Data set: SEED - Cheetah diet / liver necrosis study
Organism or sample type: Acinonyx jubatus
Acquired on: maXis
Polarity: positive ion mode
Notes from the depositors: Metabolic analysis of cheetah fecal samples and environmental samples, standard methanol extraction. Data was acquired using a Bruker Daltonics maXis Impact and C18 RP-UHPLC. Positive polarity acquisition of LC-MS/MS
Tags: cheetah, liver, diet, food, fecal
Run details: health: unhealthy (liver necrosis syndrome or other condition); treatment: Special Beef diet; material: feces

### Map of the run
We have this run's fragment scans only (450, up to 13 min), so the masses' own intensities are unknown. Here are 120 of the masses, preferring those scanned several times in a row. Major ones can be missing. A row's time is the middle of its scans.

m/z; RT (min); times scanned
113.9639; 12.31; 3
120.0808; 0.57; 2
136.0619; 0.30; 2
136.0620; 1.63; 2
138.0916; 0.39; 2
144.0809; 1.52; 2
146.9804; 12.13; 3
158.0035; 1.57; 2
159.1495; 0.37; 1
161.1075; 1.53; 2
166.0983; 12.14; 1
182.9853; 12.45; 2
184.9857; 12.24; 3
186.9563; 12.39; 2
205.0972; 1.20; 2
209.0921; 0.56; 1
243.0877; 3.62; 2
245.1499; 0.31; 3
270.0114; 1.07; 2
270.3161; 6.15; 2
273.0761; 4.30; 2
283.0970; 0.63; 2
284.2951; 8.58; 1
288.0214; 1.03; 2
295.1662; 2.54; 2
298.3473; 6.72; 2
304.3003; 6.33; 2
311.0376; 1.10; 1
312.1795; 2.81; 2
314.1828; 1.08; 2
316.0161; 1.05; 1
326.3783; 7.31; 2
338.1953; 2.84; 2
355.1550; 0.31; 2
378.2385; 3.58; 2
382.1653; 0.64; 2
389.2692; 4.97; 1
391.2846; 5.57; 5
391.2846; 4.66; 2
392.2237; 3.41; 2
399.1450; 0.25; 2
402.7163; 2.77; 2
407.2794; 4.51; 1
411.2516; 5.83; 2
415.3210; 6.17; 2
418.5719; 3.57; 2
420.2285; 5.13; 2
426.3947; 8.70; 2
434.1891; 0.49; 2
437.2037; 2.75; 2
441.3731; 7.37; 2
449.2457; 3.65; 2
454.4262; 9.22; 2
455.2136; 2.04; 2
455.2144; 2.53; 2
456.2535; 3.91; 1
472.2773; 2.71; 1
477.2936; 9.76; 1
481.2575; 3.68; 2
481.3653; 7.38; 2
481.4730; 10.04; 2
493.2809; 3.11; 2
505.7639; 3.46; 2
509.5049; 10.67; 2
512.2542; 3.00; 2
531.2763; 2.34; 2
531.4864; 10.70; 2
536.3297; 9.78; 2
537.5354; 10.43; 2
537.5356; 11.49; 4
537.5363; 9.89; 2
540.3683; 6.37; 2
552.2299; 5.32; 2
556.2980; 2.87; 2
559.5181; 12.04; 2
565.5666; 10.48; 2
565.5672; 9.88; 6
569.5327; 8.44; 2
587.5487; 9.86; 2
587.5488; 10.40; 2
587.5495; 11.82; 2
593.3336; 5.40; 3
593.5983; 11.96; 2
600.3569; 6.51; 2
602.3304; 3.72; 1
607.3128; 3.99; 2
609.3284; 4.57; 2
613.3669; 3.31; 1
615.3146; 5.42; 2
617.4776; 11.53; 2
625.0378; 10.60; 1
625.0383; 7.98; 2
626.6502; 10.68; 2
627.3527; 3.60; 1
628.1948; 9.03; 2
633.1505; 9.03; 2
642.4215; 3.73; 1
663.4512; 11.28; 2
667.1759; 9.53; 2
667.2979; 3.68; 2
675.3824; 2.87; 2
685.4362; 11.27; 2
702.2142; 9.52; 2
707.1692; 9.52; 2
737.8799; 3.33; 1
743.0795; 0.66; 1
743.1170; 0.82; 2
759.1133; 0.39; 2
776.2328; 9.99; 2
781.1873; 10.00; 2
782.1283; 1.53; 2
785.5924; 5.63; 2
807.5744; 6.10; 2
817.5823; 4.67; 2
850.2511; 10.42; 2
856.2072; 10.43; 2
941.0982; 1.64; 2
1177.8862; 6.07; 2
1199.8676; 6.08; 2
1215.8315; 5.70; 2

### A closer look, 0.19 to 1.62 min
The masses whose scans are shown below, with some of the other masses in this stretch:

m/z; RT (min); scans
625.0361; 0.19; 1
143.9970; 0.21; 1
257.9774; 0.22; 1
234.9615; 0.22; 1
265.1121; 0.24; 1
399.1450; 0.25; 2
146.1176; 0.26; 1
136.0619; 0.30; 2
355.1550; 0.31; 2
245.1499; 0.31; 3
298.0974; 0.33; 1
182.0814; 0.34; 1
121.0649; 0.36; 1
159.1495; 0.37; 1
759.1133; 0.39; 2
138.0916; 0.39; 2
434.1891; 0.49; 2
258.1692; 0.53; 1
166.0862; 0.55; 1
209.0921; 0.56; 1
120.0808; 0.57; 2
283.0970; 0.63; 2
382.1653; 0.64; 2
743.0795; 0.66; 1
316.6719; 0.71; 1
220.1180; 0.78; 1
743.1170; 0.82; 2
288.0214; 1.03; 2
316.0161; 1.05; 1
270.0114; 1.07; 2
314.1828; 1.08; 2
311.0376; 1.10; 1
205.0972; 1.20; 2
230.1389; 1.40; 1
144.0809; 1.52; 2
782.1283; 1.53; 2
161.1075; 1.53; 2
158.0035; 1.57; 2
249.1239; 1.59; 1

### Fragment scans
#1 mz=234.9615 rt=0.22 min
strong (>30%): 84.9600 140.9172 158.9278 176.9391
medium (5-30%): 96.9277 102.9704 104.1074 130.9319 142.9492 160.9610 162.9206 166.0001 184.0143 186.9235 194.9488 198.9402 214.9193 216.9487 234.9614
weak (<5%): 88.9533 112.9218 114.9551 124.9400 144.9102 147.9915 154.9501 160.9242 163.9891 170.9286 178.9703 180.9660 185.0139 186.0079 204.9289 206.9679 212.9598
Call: Reads as inorganic or metal-containing ion. Confidence 0.80.

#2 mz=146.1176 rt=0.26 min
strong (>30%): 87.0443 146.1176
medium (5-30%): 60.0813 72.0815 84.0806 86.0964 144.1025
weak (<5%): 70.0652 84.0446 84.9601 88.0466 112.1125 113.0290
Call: [M]+ of C7H16NO2; best candidate, uncertain: Acetylcholine, CC(=O)OCC[N+](C)(C)C. Confidence 0.56.
Chance of each structure for C7H16NO2 [M]+: Acetylcholine, CC(=O)OCC[N+](C)(C)C: 56%; Deoxycarnitine, C[N+](C)(C)CCCC(=O)O: 9%; other: 35%
Peaks: m/z 60.0813 C3H10N+ (loss of C4H6O2); m/z 72.0815 C4H10N+ (loss of C3H6O2); m/z 84.0806 C5H10N+ (loss of C2H6O2); m/z 86.0964 C5H12N+ (loss of C2H4O2); m/z 87.0443 C4H7O2+ (loss of C3H9N); m/z 146.1176 precursor

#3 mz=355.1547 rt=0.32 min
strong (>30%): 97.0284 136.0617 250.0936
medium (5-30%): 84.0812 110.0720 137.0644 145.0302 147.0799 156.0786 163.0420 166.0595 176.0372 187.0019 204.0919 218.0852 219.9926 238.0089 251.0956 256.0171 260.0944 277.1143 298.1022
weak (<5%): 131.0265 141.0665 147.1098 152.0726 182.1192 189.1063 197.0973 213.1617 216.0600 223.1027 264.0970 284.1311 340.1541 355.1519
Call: Likely S-Adenosylmethioninamine, C[S+](CCCN)CC1OC(n2cnc3c(N)ncnc32)C(O)C1O (C14H23N6O3S, [M]+). Confidence 0.77. Class: 5'-deoxyribonucleosides.
Chance of each structure for C14H23N6O3S [M]+: S-Adenosylmethioninamine, C[S+](CCCN)CC1OC(n2cnc3c(N)ncnc32)C(O)C1O: 77%; other: 23%
Peaks: m/z 84.0812 C5H10N+; m/z 97.0284 C5H5O2+; m/z 110.0720 C5H8N3+; m/z 136.0617 C5H6N5+ protonated adenine; m/z 141.0665 C6H9N2O2+; m/z 147.0799 C10H11O+; m/z 163.0420 C6H11O3S+; m/z 189.1063 C8H17N2OS+; m/z 204.0919 C6H14N5OS+; m/z 216.0600 C11H10N3S+; m/z 218.0852 C9H16NO3S+; m/z 250.0936 C10H12N5O3+; m/z 355.1519 precursor

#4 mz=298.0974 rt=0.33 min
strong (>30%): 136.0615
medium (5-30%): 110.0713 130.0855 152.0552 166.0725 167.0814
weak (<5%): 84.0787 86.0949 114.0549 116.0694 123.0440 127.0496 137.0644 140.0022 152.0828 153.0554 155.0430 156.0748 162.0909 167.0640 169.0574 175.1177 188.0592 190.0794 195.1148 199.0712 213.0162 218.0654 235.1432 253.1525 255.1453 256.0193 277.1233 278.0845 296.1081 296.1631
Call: Ion formula probably C11H16N5O3S+. Confidence 0.66.
Chance of each structure for C11H15N5O3S [M+H]+: 5'-methylthioadenosine, CSCC1OC(n2cnc3c(N)ncnc32)C(O)C1O: 11%; CSC1C(O)C(CO)OC1n1cnc2c(N)ncnc21: 5%; other: 84%
Peaks: m/z 110.0713 C5H8N3+; m/z 130.0855 C6H12NO2+; m/z 136.0615 C5H6N5+; m/z 153.0554 C8H9O3+; m/z 166.0725 C6H8N5O+; m/z 167.0814 C8H11N2O2+

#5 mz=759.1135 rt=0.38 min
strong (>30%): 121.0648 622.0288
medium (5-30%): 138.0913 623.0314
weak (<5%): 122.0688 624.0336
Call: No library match. No confident formula. By mass alone: 138.0913 C8H12NO+, 121.0648 C8H9O+.

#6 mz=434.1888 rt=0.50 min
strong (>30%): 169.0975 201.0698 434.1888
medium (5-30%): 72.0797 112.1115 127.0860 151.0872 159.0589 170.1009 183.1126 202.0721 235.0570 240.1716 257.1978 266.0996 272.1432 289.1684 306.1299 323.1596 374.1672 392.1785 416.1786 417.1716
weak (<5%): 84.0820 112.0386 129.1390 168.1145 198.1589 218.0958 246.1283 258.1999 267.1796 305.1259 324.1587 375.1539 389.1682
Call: Ion C17H32N5O4S2+, likely [M+H]+ of C17H31N5O4S2; structure open. Confidence 0.85. Class: Carboxylic acids and derivatives.
Peaks: m/z 112.0386 C5H6NO2+; m/z 112.1115 C7H14N+; m/z 127.0860 C6H11N2O+; m/z 129.1390 C7H17N2+; m/z 151.0872 C8H11N2O+; m/z 159.0589 C6H11N2OS+; m/z 169.0975 C8H13N2O2+; m/z 183.1126 C9H15N2O2+; m/z 240.1716 C12H22N3O2+; m/z 246.1283 C10H20N3O2S+; m/z 257.1978 C12H25N4O2+; m/z 266.0996 C9H20N3O2S2+; m/z 272.1432 C12H22N3O2S+; m/z 306.1299 C12H24N3O2S2+; m/z 374.1672 C15H28N5O2S2+ (loss of C2H4O2); m/z 389.1682 C16H29N4O3S2+ (loss of CH3NO); m/z 392.1785 C15H30N5O3S2+ (loss of C2H2O); m/z 416.1786 C17H30N5O3S2+ (loss of H2O); m/z 434.1888 precursor

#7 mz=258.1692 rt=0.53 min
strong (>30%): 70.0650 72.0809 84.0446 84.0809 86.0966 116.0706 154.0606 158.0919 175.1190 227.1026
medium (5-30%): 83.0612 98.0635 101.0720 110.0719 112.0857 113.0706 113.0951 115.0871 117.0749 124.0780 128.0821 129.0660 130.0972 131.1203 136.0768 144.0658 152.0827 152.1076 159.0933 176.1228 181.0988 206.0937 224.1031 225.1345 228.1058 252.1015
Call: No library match. No confident formula. By mass alone: 152.1076 C9H14NO+, 144.0658 C6H10NO3+, 116.0706 C5H10NO2+, 86.0966 C5H12N+, 84.0809 C5H10N+, 84.0446 C4H6NO+, 72.0809 C4H10N+, 70.0650 C4H8N+. Often a marker: 86.0966 (leucine or isoleucine immonium), 84.0809 (lysine or pipecolate immonium), 84.0446 (glutamate or glutamine fragment); isomers are possible.

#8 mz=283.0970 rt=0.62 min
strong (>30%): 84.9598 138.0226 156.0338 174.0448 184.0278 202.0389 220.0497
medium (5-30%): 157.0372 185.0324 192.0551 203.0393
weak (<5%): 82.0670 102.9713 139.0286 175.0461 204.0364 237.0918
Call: Probably not a sample metabolite as such: calcium adduct ion, CaC11H19N2O4+. Confidence 0.78.

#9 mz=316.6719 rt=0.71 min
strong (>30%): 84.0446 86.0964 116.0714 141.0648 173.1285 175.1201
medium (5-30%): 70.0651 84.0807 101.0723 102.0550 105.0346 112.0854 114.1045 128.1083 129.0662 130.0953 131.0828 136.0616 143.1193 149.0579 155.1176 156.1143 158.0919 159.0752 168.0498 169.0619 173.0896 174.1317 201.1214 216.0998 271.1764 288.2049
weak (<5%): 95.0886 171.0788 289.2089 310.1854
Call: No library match. No confident formula. By mass alone: 102.0550 C4H8NO2+, 86.0964 C5H12N+, 84.0807 C5H10N+, 84.0446 C4H6NO+, 70.0651 C4H8N+. Often a marker: 86.0964 (leucine or isoleucine immonium), 84.0446 (glutamate or glutamine fragment); isomers are possible.

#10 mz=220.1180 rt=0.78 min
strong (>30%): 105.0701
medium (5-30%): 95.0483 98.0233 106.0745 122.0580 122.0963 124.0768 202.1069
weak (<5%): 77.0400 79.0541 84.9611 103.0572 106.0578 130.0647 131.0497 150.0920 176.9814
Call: Likely pantothenic acid, CC(C)(CO)C(O)C(=O)NCCC(=O)O (C9H17NO5, [M+H]+). Confidence 0.77. Class: Organooxygen compounds.
Chance of each structure for C9H17NO5 [M+H]+: pantothenic acid, CC(C)(CO)C(O)C(=O)NCCC(=O)O: 77%; other: 23%
Peaks: m/z 79.0541 C6H7+; m/z 95.0483 C6H7O+; m/z 98.0233 C4H4NO2+; m/z 105.0701 C8H9+; m/z 122.0963 C8H12N+; m/z 124.0768 C7H10NO+; m/z 202.1069 C9H16NO4+ (loss of H2O)

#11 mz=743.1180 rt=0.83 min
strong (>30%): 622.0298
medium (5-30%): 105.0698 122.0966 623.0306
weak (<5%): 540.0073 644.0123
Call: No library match. No confident formula. By mass alone: 122.0966 C8H12N+, 105.0698 C8H9+.

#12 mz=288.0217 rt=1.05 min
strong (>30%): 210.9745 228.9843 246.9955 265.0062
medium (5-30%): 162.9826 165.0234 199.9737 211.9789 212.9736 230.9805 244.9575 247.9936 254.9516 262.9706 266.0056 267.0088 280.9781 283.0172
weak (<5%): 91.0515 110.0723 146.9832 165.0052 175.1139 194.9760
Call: Reads as metal adduct ion. Confidence 0.62.

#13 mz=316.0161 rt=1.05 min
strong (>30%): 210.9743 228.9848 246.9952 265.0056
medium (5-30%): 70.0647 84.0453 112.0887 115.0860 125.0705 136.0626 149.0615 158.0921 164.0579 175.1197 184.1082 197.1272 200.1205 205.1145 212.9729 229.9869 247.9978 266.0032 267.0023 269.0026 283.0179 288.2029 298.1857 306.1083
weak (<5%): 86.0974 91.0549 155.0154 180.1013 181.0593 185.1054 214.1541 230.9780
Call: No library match. No confident formula. By mass alone: 70.0647 C4H8N+.

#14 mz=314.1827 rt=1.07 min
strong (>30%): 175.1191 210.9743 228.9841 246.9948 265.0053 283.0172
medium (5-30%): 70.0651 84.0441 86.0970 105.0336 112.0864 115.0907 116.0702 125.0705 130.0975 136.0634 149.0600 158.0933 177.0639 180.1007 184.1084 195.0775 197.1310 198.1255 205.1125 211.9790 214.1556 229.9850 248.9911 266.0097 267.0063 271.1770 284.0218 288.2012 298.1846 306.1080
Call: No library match. No confident formula. By mass alone: 130.0975 C5H12N3O+, 116.0702 C5H10NO2+, 86.0970 C5H12N+, 84.0441 C4H6NO+, 70.0651 C4H8N+. Often a marker: 86.0970 (leucine or isoleucine immonium), 70.0651 (proline immonium); isomers are possible.

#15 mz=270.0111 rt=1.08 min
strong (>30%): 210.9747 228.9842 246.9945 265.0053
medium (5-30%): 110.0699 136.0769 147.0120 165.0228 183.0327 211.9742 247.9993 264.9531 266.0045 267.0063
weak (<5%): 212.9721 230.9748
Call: Reads as metal adduct ion. Confidence 0.77.

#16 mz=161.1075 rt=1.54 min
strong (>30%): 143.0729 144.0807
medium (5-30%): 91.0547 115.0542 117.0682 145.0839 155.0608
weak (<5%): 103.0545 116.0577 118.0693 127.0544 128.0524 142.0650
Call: Likely Tryptamine, NCCc1c[nH]c2ccccc12 (C10H12N2, [M+H]+). Confidence 0.83. Class: Indoles and derivatives.
Chance of each structure for C10H12N2 [M+H]+: Tryptamine, NCCc1c[nH]c2ccccc12: 83%; other: 17%
Peaks: m/z 91.0547 C7H7+ (loss of C3H6N2); m/z 115.0542 C9H7+ (loss of CH6N2); m/z 143.0729 C10H9N+•; m/z 144.0807 C10H10N+ (loss of NH3)

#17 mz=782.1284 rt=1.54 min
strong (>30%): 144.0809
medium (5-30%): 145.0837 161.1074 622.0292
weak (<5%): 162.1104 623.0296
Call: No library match. No confident formula. By mass alone: 161.1074 C10H13N2+, 144.0809 C10H10N+.

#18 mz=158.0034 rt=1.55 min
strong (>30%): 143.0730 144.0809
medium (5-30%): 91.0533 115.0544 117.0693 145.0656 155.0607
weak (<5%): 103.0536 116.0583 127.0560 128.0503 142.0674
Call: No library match. No confident formula.

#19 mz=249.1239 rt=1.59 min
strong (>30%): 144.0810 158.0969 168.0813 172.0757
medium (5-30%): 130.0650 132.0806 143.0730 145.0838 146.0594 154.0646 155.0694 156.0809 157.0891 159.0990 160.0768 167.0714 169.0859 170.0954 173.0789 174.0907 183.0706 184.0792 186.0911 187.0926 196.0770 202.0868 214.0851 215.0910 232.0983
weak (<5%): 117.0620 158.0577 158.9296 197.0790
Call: Ion C13H17N2O3+, likely [M+H]+ of C13H16N2O3; structure open. Confidence 0.82.
Chance of each structure for C13H16N2O3 [M+H]+: 2-amino-3-[2-(2-hydroxyethyl)-1H-indol-3-yl]propanoic acid, NC(Cc1c(CCO)[nH]c2ccccc12)C(=O)O: 26%; NC(CC12COCC1Nc1ccccc12)C(=O)O: 6%; NC(CC12CCOC1Nc1ccccc12)C(=O)O: 4%; NC(CC12OCCC1Nc1ccccc12)C(=O)O: 4%; other: 60%
Peaks: m/z 130.0650 C9H8N+; m/z 132.0806 C9H10N+; m/z 143.0730 C10H9N+•; m/z 144.0810 C10H10N+; m/z 146.0594 C9H8NO+; m/z 154.0646 C11H8N+; m/z 156.0809 C11H10N+ (loss of C2H7NO3); m/z 157.0891 C11H11N+•; m/z 158.0969 C11H12N+ (loss of C2H5NO3); m/z 160.0768 C10H10NO+ (loss of C3H7NO2); m/z 167.0714 C9H11O3+ (loss of C4H6N2); m/z 168.0813 C12H10N+; m/z 172.0757 C11H10NO+ (loss of C2H7NO2); m/z 174.0907 C11H12NO+ (loss of C2H5NO2); m/z 186.0911 C12H12NO+ (loss of CH5NO2); m/z 202.0868 C12H12NO2+ (loss of CH5NO)

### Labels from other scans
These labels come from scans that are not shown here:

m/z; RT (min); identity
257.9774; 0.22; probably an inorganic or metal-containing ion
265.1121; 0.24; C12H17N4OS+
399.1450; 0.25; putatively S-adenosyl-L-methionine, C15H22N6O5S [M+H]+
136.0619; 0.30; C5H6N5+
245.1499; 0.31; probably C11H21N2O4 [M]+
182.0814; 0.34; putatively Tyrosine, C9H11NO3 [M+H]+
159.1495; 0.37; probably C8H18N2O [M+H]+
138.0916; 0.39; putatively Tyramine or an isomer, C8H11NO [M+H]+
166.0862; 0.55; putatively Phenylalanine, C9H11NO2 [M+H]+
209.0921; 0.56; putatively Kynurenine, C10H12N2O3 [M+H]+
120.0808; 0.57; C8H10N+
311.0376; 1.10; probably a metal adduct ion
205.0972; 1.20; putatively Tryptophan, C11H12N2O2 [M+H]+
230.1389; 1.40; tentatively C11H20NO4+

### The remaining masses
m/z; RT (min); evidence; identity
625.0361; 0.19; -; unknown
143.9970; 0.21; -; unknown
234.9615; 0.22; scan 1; probably an inorganic or metal-containing ion
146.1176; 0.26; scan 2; tentatively Acetylcholine, C7H16NO2 [M]+
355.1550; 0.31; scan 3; likely S-Adenosylmethioninamine, C14H23N6O3S [M]+
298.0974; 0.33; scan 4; tentatively C11H16N5O3S+
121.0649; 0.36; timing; probably [M+H-NH3]+ of the molecule that gives 138.0916 (putatively Tyramine or an isomer)
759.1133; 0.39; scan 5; unknown
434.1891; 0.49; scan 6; probably C17H31N5O4S2 [M+H]+
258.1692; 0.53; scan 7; unknown
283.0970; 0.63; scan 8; probably a calcium adduct ion
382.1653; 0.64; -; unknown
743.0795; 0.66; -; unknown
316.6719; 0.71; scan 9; unknown
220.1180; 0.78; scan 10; likely pantothenic acid, C9H17NO5 [M+H]+
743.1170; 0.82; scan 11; unknown
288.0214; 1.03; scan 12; probably a metal adduct ion
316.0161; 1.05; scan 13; unknown
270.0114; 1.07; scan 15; probably a metal adduct ion
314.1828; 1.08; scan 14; unknown
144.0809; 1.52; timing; probably [M+H-NH3]+ of the molecule that gives 161.1075 (likely Tryptamine)
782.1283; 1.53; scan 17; unknown
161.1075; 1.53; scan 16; likely Tryptamine, C10H12N2 [M+H]+
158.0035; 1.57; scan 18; unknown
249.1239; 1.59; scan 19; probably C13H16N2O3 [M+H]+

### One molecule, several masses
- At 0.39 min, 2 masses probably come from one molecule, putatively Tyramine or an isomer (C8H11NO): 138.0916 [M+H]+ and 121.0649 [M+H-NH3]+.
- At 1.53 min, 2 masses probably come from one molecule, likely Tryptamine (C10H12N2): 161.1075 [M+H]+ and 144.0809 [M+H-NH3]+.